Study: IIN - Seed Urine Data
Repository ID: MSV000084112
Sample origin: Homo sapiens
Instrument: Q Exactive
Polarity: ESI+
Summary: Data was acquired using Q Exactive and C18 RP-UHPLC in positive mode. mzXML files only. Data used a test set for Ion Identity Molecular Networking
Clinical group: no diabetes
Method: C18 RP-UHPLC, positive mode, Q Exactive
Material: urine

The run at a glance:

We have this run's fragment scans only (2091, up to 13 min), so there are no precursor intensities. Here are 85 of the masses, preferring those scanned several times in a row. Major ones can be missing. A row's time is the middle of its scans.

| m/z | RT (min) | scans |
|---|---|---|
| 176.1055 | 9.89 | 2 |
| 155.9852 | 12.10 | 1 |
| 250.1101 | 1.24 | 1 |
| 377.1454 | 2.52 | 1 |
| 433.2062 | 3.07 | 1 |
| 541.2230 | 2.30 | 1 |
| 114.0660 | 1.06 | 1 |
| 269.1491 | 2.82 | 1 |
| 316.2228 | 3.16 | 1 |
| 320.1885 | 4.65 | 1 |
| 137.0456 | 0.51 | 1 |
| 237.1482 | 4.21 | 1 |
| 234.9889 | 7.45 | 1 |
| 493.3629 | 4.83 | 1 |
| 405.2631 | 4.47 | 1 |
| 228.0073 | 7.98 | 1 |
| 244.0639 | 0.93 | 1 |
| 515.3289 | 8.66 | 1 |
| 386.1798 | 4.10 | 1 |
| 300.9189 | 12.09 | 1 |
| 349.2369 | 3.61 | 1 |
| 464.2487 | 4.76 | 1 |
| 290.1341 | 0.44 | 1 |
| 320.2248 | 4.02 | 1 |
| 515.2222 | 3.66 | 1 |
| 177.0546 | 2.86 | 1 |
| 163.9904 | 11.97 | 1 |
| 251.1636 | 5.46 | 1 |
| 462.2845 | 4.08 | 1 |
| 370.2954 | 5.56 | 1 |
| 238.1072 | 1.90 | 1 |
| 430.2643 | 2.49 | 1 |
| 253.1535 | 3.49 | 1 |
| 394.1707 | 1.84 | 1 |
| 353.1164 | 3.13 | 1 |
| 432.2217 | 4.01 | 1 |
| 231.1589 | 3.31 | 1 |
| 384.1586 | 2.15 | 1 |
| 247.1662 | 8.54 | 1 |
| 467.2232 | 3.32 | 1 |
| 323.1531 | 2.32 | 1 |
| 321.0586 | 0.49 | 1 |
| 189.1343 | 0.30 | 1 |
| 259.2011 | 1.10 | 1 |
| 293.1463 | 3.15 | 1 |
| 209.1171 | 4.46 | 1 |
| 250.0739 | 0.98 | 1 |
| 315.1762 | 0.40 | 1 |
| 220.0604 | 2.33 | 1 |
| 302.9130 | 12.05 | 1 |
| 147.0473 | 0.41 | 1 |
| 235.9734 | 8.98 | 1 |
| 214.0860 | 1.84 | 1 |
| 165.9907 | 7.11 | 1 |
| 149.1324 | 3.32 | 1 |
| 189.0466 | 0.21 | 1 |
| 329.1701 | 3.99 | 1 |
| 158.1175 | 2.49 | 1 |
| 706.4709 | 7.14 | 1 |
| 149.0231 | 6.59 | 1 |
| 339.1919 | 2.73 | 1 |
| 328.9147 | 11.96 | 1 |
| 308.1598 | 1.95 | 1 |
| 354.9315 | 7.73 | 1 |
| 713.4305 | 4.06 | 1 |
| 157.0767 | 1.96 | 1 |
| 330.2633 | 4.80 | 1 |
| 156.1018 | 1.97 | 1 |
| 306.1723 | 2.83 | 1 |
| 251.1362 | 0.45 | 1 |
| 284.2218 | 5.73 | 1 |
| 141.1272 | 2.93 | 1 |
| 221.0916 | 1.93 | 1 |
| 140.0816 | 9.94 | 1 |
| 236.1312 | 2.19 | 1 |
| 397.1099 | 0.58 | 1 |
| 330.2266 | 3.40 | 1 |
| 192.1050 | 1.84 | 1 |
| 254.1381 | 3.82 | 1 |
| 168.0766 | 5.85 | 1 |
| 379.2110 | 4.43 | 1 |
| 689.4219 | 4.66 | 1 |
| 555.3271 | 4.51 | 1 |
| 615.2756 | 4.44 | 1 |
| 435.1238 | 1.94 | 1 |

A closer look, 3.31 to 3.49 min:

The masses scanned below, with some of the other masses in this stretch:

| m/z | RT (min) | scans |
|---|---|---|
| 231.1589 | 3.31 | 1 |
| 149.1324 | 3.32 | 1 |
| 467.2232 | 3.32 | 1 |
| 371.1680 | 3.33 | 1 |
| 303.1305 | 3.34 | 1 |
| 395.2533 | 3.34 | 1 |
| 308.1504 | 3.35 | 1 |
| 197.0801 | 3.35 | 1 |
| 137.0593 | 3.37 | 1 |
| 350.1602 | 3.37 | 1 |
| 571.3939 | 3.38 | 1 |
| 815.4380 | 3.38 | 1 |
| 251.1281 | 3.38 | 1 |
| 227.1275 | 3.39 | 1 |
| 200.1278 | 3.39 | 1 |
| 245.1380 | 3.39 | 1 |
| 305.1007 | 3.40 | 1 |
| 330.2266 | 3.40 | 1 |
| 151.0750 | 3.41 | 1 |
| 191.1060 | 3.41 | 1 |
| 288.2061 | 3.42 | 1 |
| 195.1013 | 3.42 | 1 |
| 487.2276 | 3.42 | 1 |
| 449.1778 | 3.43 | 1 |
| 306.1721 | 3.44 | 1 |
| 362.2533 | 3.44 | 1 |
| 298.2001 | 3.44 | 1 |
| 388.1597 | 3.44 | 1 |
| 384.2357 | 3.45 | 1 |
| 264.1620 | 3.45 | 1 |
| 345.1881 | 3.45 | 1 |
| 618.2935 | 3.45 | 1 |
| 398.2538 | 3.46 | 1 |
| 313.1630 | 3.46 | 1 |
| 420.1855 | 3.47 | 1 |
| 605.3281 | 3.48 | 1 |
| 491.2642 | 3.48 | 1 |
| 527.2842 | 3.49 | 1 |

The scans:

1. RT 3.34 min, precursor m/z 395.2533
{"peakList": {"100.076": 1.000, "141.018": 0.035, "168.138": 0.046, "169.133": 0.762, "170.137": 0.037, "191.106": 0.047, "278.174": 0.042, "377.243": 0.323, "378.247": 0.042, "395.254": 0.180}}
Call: Tentative composition C21H35N2O5+. Confidence 0.73.
Peak assignments:
  m/z 100.076 C5H10NO+
  m/z 168.138 C10H18NO+
  m/z 169.133 C9H17N2O+
  m/z 191.106 C12H15O2+
  m/z 278.174 C16H24NO3+
  m/z 377.243 C21H33N2O4+ (H2O lost)
  m/z 395.254 precursor

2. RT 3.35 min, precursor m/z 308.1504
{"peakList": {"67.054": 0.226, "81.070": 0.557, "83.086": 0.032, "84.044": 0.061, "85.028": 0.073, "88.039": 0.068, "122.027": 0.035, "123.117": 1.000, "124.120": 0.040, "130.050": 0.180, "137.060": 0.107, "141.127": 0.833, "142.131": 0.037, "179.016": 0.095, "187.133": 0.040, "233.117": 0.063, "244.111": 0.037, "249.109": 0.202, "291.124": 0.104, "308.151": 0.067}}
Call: C13H26NO5S+; most likely C13H25NO5S as [M+H]+. No structure assigned. Confidence 0.92.
Peak assignments:
  m/z 67.054 C5H7+
  m/z 81.070 C6H9+
  m/z 84.044 C4H6NO+
  m/z 85.028 C4H5O2+
  m/z 88.039 C3H6NO2+
  m/z 123.117 C9H15+
  m/z 130.050 C5H8NO3+
  m/z 137.060 C8H9O2+
  m/z 141.127 C9H17O+
  m/z 308.151 precursor

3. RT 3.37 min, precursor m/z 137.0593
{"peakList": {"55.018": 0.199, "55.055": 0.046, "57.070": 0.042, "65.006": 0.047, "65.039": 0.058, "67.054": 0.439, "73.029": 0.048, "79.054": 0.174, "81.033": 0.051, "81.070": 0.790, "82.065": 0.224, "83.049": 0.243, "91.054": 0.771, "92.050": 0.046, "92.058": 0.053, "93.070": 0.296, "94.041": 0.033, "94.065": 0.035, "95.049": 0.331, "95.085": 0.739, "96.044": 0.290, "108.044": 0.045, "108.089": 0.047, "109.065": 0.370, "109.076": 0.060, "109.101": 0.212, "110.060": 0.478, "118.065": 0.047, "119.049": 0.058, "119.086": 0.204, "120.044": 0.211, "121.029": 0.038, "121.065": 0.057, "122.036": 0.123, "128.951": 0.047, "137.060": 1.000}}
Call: The ion is C8H9O2+. May be an in-source fragment. Confidence 1.00.
Peak assignments:
  m/z 55.018 C3H3O+ (C5H6O lost)
  m/z 55.055 C4H7+ (C4H2O2 lost)
  m/z 65.039 C5H5+ (C3H4O2 lost)
  m/z 67.054 C5H7+ (C3H2O2 lost)
  m/z 73.029 C3H5O2+ (C5H4 lost)
  m/z 79.054 C6H7+ (C2H2O2 lost)
  m/z 81.033 C5H5O+ (C3H4O lost)
  m/z 81.070 C6H9+ (C2O2 lost)
  m/z 83.049 C5H7O+ (C3H2O lost)
  m/z 91.054 C7H7+ (CH2O2 lost)
  m/z 93.070 C7H9+ (CO2 lost)
  m/z 95.049 C6H7O+ (C2H2O lost)
  m/z 109.065 C7H9O+ (CO lost)
  m/z 119.049 C8H7O+ (H2O lost)
  m/z 121.029 C7H5O2+ (CH4 lost)
  m/z 122.036 C7H6O2+•
  m/z 137.060 precursor

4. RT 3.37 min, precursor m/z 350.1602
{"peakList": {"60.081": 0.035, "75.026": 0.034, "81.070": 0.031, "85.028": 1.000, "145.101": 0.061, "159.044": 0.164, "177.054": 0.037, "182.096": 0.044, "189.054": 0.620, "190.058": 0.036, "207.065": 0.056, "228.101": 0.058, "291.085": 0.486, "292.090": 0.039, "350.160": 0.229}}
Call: The ion is C18H24NO6+. Confidence 0.92.
Peak assignments:
  m/z 85.028 C4H5O2+
  m/z 145.101 C11H13+
  m/z 159.044 C10H7O2+
  m/z 182.096 C13H12N+
  m/z 189.054 C11H9O3+
  m/z 207.065 C11H11O4+
  m/z 228.101 C14H14NO2+
  m/z 291.085 C15H15O6+ (C3H9N lost)
  m/z 350.160 precursor

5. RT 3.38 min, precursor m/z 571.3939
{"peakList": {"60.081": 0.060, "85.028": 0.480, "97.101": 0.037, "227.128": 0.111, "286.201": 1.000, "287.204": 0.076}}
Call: The ion is C30H55N2O8+. Confidence 0.97. Class: Fatty Acyls.
Peak assignments:
  m/z 60.081 C3H10N+
  m/z 85.028 C4H5O2+
  m/z 227.128 C12H19O4+
  m/z 286.201 C15H28NO4+

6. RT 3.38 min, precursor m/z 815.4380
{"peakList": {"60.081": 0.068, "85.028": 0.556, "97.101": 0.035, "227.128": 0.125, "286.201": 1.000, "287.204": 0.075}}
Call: Fragments with one fitting formula: 85.028 C4H5O2+, 60.081 C3H10N+. Often a marker: 85.028 (the acylcarnitine marker); isomers are possible. No confident formula. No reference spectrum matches.

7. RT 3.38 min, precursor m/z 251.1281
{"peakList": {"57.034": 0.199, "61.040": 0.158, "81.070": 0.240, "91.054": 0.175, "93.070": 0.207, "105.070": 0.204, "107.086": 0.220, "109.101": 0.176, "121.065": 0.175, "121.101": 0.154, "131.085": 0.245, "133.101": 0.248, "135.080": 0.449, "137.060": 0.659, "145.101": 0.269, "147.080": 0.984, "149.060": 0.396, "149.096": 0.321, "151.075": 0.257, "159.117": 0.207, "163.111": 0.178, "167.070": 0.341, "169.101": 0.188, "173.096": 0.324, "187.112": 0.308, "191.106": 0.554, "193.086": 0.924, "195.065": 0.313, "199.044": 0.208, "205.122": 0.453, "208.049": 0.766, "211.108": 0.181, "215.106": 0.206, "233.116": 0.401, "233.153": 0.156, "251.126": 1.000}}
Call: The ion is C14H19O4+. Confidence 1.00.
Peak assignments:
  m/z 57.034 C3H5O+
  m/z 81.070 C6H9+
  m/z 91.054 C7H7+
  m/z 93.070 C7H9+
  m/z 105.070 C8H9+
  m/z 107.086 C8H11+
  m/z 109.101 C8H13+
  m/z 121.065 C8H9O+
  m/z 121.101 C9H13+
  m/z 131.085 C10H11+
  m/z 133.101 C10H13+
  m/z 135.080 C9H11O+
  m/z 137.060 C8H9O2+
  m/z 145.101 C11H13+
  m/z 147.080 C10H11O+
  m/z 149.060 C9H9O2+
  m/z 149.096 C10H13O+
  m/z 151.075 C9H11O2+
  m/z 159.117 C12H15+ (C2H4O4 lost)
  m/z 163.111 C11H15O+ (C3H4O3 lost)
  m/z 167.070 C9H11O3+ (C5H8O lost)
  m/z 169.101 C13H13+
  m/z 173.096 C12H13O+ (C2H6O3 lost)
  m/z 187.112 C13H15O+ (CH2O2 + H2O lost)
  m/z 191.106 C12H15O2+ (C2H4O2 lost)
  m/z 193.086 C11H13O3+ (C3H6O lost)
  m/z 195.065 C10H11O4+ (C4H8 lost)
  m/z 205.122 C13H17O2+ (CH2O2 lost)
  m/z 215.106 C14H15O2+ (2 H2O lost)
  m/z 233.116 C14H17O3+ (H2O lost)
  m/z 251.126 precursor

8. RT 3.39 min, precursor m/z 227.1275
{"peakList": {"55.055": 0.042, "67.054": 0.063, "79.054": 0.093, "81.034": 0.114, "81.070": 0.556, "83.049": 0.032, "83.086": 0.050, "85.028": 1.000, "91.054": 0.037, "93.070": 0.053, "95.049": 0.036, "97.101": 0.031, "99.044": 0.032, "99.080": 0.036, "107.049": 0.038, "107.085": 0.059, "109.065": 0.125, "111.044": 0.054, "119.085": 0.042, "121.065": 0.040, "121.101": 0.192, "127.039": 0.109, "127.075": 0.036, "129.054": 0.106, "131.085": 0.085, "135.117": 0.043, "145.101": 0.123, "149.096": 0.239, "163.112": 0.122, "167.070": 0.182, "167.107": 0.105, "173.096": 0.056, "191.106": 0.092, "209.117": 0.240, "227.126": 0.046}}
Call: The ion is C12H19O4+. May be an in-source fragment. Confidence 1.00.
Peak assignments:
  m/z 55.055 C4H7+
  m/z 67.054 C5H7+
  m/z 79.054 C6H7+
  m/z 81.034 C5H5O+
  m/z 81.070 C6H9+
  m/z 83.086 C6H11+
  m/z 85.028 C4H5O2+
  m/z 93.070 C7H9+
  m/z 107.085 C8H11+
  m/z 109.065 C7H9O+
  m/z 111.044 C6H7O2+
  m/z 119.085 C9H11+
  m/z 121.065 C8H9O+
  m/z 121.101 C9H13+
  m/z 127.039 C6H7O3+
  m/z 129.054 C6H9O3+ (C6H10O lost)
  m/z 131.085 C10H11+
  m/z 135.117 C10H15+ (C2H4O4 lost)
  m/z 145.101 C11H13+
  m/z 149.096 C10H13O+ (C2H6O3 lost)
  m/z 163.112 C11H15O+ (CH2O2 + H2O lost)
  m/z 167.070 C9H11O3+ (C3H8O lost)
  m/z 167.107 C10H15O2+ (C2H4O2 lost)
  m/z 173.096 C12H13O+ (3 H2O lost)
  m/z 191.106 C12H15O2+ (2 H2O lost)
  m/z 209.117 C12H17O3+ (H2O lost)
  m/z 227.126 precursor

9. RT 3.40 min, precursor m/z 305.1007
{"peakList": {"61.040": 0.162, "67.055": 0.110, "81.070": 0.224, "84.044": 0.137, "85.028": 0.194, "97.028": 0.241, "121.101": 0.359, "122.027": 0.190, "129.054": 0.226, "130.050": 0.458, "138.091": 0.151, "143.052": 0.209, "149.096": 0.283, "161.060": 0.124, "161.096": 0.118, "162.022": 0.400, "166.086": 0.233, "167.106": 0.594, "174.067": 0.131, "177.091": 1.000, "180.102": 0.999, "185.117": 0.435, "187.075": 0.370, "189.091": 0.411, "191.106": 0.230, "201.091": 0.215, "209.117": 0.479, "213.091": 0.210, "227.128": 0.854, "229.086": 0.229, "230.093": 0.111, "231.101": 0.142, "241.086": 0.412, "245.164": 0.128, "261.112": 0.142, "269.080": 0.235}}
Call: Tentative composition C16H17O6+. Confidence 0.59.
Peak assignments:
  m/z 67.055 C5H7+
  m/z 81.070 C6H9+
  m/z 85.028 C4H5O2+
  m/z 97.028 C5H5O2+
  m/z 121.101 C9H13+
  m/z 129.054 C6H9O3+
  m/z 149.096 C10H13O+
  m/z 161.060 C10H9O2+
  m/z 161.096 C11H13O+
  m/z 174.067 C11H10O2+•
  m/z 177.091 C11H13O2+
  m/z 187.075 C12H11O2+
  m/z 189.091 C12H13O2+
  m/z 191.106 C12H15O2+
  m/z 201.091 C13H13O2+
  m/z 213.091 C14H13O2+ (C2H4O4 lost)
  m/z 229.086 C14H13O3+ (C2H4O3 lost)
  m/z 230.093 C14H14O3+•
  m/z 231.101 C14H15O3+ (C2H2O3 lost)
  m/z 241.086 C15H13O3+ (CH2O2 + H2O lost)
  m/z 261.112 C15H17O4+ (CO2 lost)
  m/z 269.080 C16H13O4+ (2 H2O lost)

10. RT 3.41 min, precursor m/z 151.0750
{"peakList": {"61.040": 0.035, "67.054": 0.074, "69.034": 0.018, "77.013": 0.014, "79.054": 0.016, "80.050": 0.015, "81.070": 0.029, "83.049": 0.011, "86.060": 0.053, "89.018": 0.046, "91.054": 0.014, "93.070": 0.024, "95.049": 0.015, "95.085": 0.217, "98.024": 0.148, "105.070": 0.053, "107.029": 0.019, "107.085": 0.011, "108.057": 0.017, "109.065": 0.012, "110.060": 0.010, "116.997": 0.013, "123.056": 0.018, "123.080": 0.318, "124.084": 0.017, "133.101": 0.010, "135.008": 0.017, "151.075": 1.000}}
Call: The ion is C9H11O2+. May be an in-source fragment. Confidence 1.00.
Peak assignments:
  m/z 67.054 C5H7+ (C4H4O2 lost)
  m/z 69.034 C4H5O+ (C5H6O lost)
  m/z 79.054 C6H7+ (C3H4O2 lost)
  m/z 81.070 C6H9+ (C3H2O2 lost)
  m/z 91.054 C7H7+ (C2H4O2 lost)
  m/z 93.070 C7H9+ (C2H2O2 lost)
  m/z 95.049 C6H7O+ (C3H4O lost)
  m/z 95.085 C7H11+ (C2O2 lost)
  m/z 105.070 C8H9+ (CH2O2 lost)
  m/z 123.080 C8H11O+ (CO lost)
  m/z 151.075 precursor

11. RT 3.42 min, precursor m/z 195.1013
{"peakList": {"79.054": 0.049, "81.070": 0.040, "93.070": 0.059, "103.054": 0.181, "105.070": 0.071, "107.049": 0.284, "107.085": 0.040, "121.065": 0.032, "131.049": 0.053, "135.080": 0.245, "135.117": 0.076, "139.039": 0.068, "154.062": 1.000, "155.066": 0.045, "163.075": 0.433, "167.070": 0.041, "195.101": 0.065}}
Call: [M+H]+, C11H14O3, C=CCc1cc(OC)c(O)c(OC)c1, 4-Allyl-2,6-dimethoxyphenol [level 2].
Peak assignments:
  m/z 79.054 C6H7+
  m/z 103.054 C8H7+ (C3H8O3 lost)
  m/z 105.070 C8H9+ (C3H6O3 lost)
  m/z 107.049 C7H7O+ hydroxybenzyl
  m/z 121.065 C8H9O+ (C3H6O2 lost)
  m/z 131.049 C9H7O+
  m/z 135.080 C9H11O+ (C2H4O2 lost)
  m/z 139.039 C7H7O3+ (C4H8 lost)
  m/z 154.062 C8H10O3+•
  m/z 163.075 C10H11O2+ (CH4O lost)
  m/z 167.070 C9H11O3+ (C2H4 lost)
  m/z 195.101 precursor

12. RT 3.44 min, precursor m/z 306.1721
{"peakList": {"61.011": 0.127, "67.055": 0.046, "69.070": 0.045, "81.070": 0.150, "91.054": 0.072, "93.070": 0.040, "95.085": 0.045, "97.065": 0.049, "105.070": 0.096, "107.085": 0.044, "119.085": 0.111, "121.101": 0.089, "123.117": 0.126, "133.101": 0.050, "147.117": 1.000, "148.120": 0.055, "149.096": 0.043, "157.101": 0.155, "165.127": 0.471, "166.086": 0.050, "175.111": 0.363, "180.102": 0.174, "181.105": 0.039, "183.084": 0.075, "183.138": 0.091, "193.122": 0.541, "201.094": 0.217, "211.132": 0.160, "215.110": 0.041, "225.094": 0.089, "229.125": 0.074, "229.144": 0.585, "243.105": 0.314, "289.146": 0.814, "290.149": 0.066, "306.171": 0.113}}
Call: Precursor ion composition C14H28NO4S+; no structure assigned.
Peak assignments:
  m/z 61.011 C2H5S+
  m/z 67.055 C5H7+
  m/z 69.070 C5H9+
  m/z 81.070 C6H9+
  m/z 91.054 C7H7+
  m/z 95.085 C7H11+
  m/z 97.065 C6H9O+
  m/z 105.070 C8H9+
  m/z 107.085 C8H11+
  m/z 119.085 C9H11+
  m/z 121.101 C9H13+
  m/z 123.117 C9H15+
  m/z 133.101 C10H13+
  m/z 147.117 C11H15+
  m/z 149.096 C10H13O+
  m/z 157.101 C12H13+
  m/z 165.127 C11H17O+
  m/z 166.086 C9H12NO2+
  m/z 175.111 C12H15O+
  m/z 183.138 C11H19O2+
  m/z 193.122 C12H17O2+
  m/z 201.094 C10H17O2S+
  m/z 211.132 C12H19O3+
  m/z 215.110 C11H19O2S+ (C3H9NO2 lost)
  m/z 225.094 C12H17O2S+
  m/z 229.125 C12H21O2S+ (C2H7NO2 lost)
  m/z 229.144 C12H21O4+ (C2H7NS lost)
  m/z 243.105 C12H19O3S+
  m/z 289.146 C14H25O4S+ (NH3 lost)
  m/z 306.171 precursor

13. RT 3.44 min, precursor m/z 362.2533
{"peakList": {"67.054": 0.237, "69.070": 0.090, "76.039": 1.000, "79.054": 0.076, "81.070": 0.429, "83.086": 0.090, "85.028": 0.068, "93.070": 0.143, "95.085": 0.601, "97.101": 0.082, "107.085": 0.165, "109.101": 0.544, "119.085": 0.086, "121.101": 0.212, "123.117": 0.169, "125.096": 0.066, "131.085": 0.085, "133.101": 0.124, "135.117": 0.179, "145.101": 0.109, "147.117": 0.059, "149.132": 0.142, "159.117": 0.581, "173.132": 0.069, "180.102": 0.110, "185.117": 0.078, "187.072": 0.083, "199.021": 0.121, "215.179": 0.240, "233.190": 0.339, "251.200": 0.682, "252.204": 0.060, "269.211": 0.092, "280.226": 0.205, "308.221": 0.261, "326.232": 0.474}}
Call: C18H36NO6+; most likely C18H35NO6 as [M+H]+. No structure assigned. Confidence 0.99. Class: Carboxylic acids and derivatives.
Peak assignments:
  m/z 67.054 C5H7+
  m/z 69.070 C5H9+
  m/z 76.039 C2H6NO2+
  m/z 79.054 C6H7+
  m/z 81.070 C6H9+
  m/z 83.086 C6H11+
  m/z 85.028 C4H5O2+
  m/z 93.070 C7H9+
  m/z 95.085 C7H11+
  m/z 97.101 C7H13+
  m/z 107.085 C8H11+
  m/z 109.101 C8H13+
  m/z 119.085 C9H11+
  m/z 121.101 C9H13+
  m/z 123.117 C9H15+
  m/z 125.096 C8H13O+
  m/z 131.085 C10H11+
  m/z 133.101 C10H13+
  m/z 135.117 C10H15+
  m/z 145.101 C11H13+
  m/z 147.117 C11H15+
  m/z 149.132 C11H17+
  m/z 159.117 C12H15+
  m/z 173.132 C13H17+
  m/z 180.102 C10H14NO2+
  m/z 185.117 C10H17O3+
  m/z 215.179 C16H23+
  m/z 233.190 C16H25O+
  m/z 251.200 C16H27O2+
  m/z 269.211 C16H29O3+ (C2H7NO3 lost)
  m/z 280.226 C17H30NO2+
  m/z 308.221 C18H30NO3+ (3 H2O lost)
  m/z 326.232 C18H32NO4+ (2 H2O lost)
Structure candidates for C18H35NO6 [M+H]+, most likely first:
  O=C(O)CNC(=O)CCCCCCCC(O)C(O)CCCCCCO (in silico): 16%
  none of these: 84%

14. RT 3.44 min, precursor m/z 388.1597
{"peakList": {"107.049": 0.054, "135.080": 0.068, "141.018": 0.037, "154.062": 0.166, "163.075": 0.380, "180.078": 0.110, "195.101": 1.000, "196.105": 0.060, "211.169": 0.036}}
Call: C17H26NO9+; most likely C17H22O9 as [M+NH4]+. No structure assigned. Confidence 1.00. Class: Organooxygen compounds.
Peak assignments:
  m/z 107.049 C7H7O+
  m/z 135.080 C9H11O+
  m/z 154.062 C8H10O3+•
  m/z 163.075 C10H11O2+
  m/z 180.078 C10H12O3+•
  m/z 195.101 C11H15O3+
Structure candidates for C17H22O9 [M+NH4]+, most likely first:
  C=CCc1cc(OC)c(OC2OC(C(=O)O)C(O)C(O)C2O)c(OC)c1 (in silico): 16%
  C=CCc1cc(OC)c(OC)c(OC2OC(C(=O)O)C(O)C(O)C2O)c1 (in silico): 4%
  none of these: 80%

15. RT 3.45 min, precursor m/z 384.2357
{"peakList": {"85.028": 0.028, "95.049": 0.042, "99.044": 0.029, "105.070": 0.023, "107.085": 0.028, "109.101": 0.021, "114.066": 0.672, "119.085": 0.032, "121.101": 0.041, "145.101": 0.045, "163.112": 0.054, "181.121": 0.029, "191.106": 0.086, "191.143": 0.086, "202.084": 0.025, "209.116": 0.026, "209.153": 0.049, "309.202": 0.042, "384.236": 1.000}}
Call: Comes out with scan 13, and the two masses fit one molecule, C18H35NO6, as [M+H]+ there and [M+Na]+ here. That would make the ion C18H35NNaO6+.

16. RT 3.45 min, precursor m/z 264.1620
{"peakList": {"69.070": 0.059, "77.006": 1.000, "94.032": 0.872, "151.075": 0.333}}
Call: C12H26NO3S+ fits the precursor's mass; [M+H]+ of C12H25NO3S. Structure not assigned.
Peak assignments:
  m/z 69.070 C5H9+
  m/z 77.006 C2H5OS+
  m/z 94.032 C2H8NOS+

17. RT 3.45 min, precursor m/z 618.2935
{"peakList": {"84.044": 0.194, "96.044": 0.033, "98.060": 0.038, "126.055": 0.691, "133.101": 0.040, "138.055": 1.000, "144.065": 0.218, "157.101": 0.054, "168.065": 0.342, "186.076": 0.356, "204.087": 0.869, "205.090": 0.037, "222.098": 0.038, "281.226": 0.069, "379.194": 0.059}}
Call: Fragments with one fitting formula: 168.065 C8H10NO3+, 157.101 C12H13+, 144.065 C6H10NO3+, 138.055 C7H8NO2+, 126.055 C6H8NO2+, 84.044 C4H6NO+. Often a marker: 84.044 (glutamate or glutamine fragment); isomers are possible. No confident formula. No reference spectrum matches.

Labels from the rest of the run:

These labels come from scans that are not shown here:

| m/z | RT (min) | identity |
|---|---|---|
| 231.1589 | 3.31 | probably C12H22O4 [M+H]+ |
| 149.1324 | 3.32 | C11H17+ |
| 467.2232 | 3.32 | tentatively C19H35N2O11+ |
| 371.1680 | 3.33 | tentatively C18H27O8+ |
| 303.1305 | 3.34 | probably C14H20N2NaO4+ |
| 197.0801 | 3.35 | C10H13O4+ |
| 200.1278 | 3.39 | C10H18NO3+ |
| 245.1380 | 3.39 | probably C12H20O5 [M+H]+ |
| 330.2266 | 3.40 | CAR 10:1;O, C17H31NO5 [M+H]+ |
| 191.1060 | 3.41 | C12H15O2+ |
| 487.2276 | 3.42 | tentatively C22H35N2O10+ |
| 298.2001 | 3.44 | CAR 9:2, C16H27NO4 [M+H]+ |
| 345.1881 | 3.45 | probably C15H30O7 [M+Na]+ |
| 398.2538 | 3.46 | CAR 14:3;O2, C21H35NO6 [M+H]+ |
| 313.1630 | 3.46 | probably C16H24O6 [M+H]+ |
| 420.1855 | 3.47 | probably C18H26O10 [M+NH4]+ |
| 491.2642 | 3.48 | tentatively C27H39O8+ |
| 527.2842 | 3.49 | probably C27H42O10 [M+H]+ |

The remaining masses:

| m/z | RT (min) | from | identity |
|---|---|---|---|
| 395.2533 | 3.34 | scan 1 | tentatively C21H35N2O5+ |
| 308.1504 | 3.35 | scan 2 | probably C13H25NO5S [M+H]+ |
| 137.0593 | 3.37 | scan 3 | C8H9O2+ |
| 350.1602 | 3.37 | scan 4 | C18H24NO6+ |
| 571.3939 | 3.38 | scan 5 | C30H55N2O8+ |
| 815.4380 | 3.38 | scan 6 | not assigned |
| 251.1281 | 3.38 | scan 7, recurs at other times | C14H19O4+ (perhaps background, or a peak's tail) |
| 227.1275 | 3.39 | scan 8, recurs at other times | C12H19O4+ (perhaps background, or a peak's tail) |
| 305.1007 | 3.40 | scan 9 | tentatively C16H17O6+ |
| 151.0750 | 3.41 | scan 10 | C9H11O2+ |
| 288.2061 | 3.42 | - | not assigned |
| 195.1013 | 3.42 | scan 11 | putatively 4-Allyl-2,6-dimethoxyphenol, C11H14O3 [M+H]+ |
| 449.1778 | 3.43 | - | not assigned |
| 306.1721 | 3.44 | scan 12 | C14H28NO4S+ |
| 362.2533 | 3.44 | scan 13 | probably C18H35NO6 [M+H]+ |
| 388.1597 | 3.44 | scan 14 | probably C17H22O9 [M+NH4]+ |
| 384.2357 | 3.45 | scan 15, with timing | probably [M+Na]+ of the molecule that gives 362.2533 (C18H35NO6) |
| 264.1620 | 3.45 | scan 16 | probably C12H25NO3S [M+H]+ |
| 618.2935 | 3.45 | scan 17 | not assigned |
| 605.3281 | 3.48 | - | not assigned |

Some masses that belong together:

- At 3.44 min, 2 masses probably come from one molecule, C18H35NO6: 362.2533 [M+H]+ and 384.2357 [M+Na]+.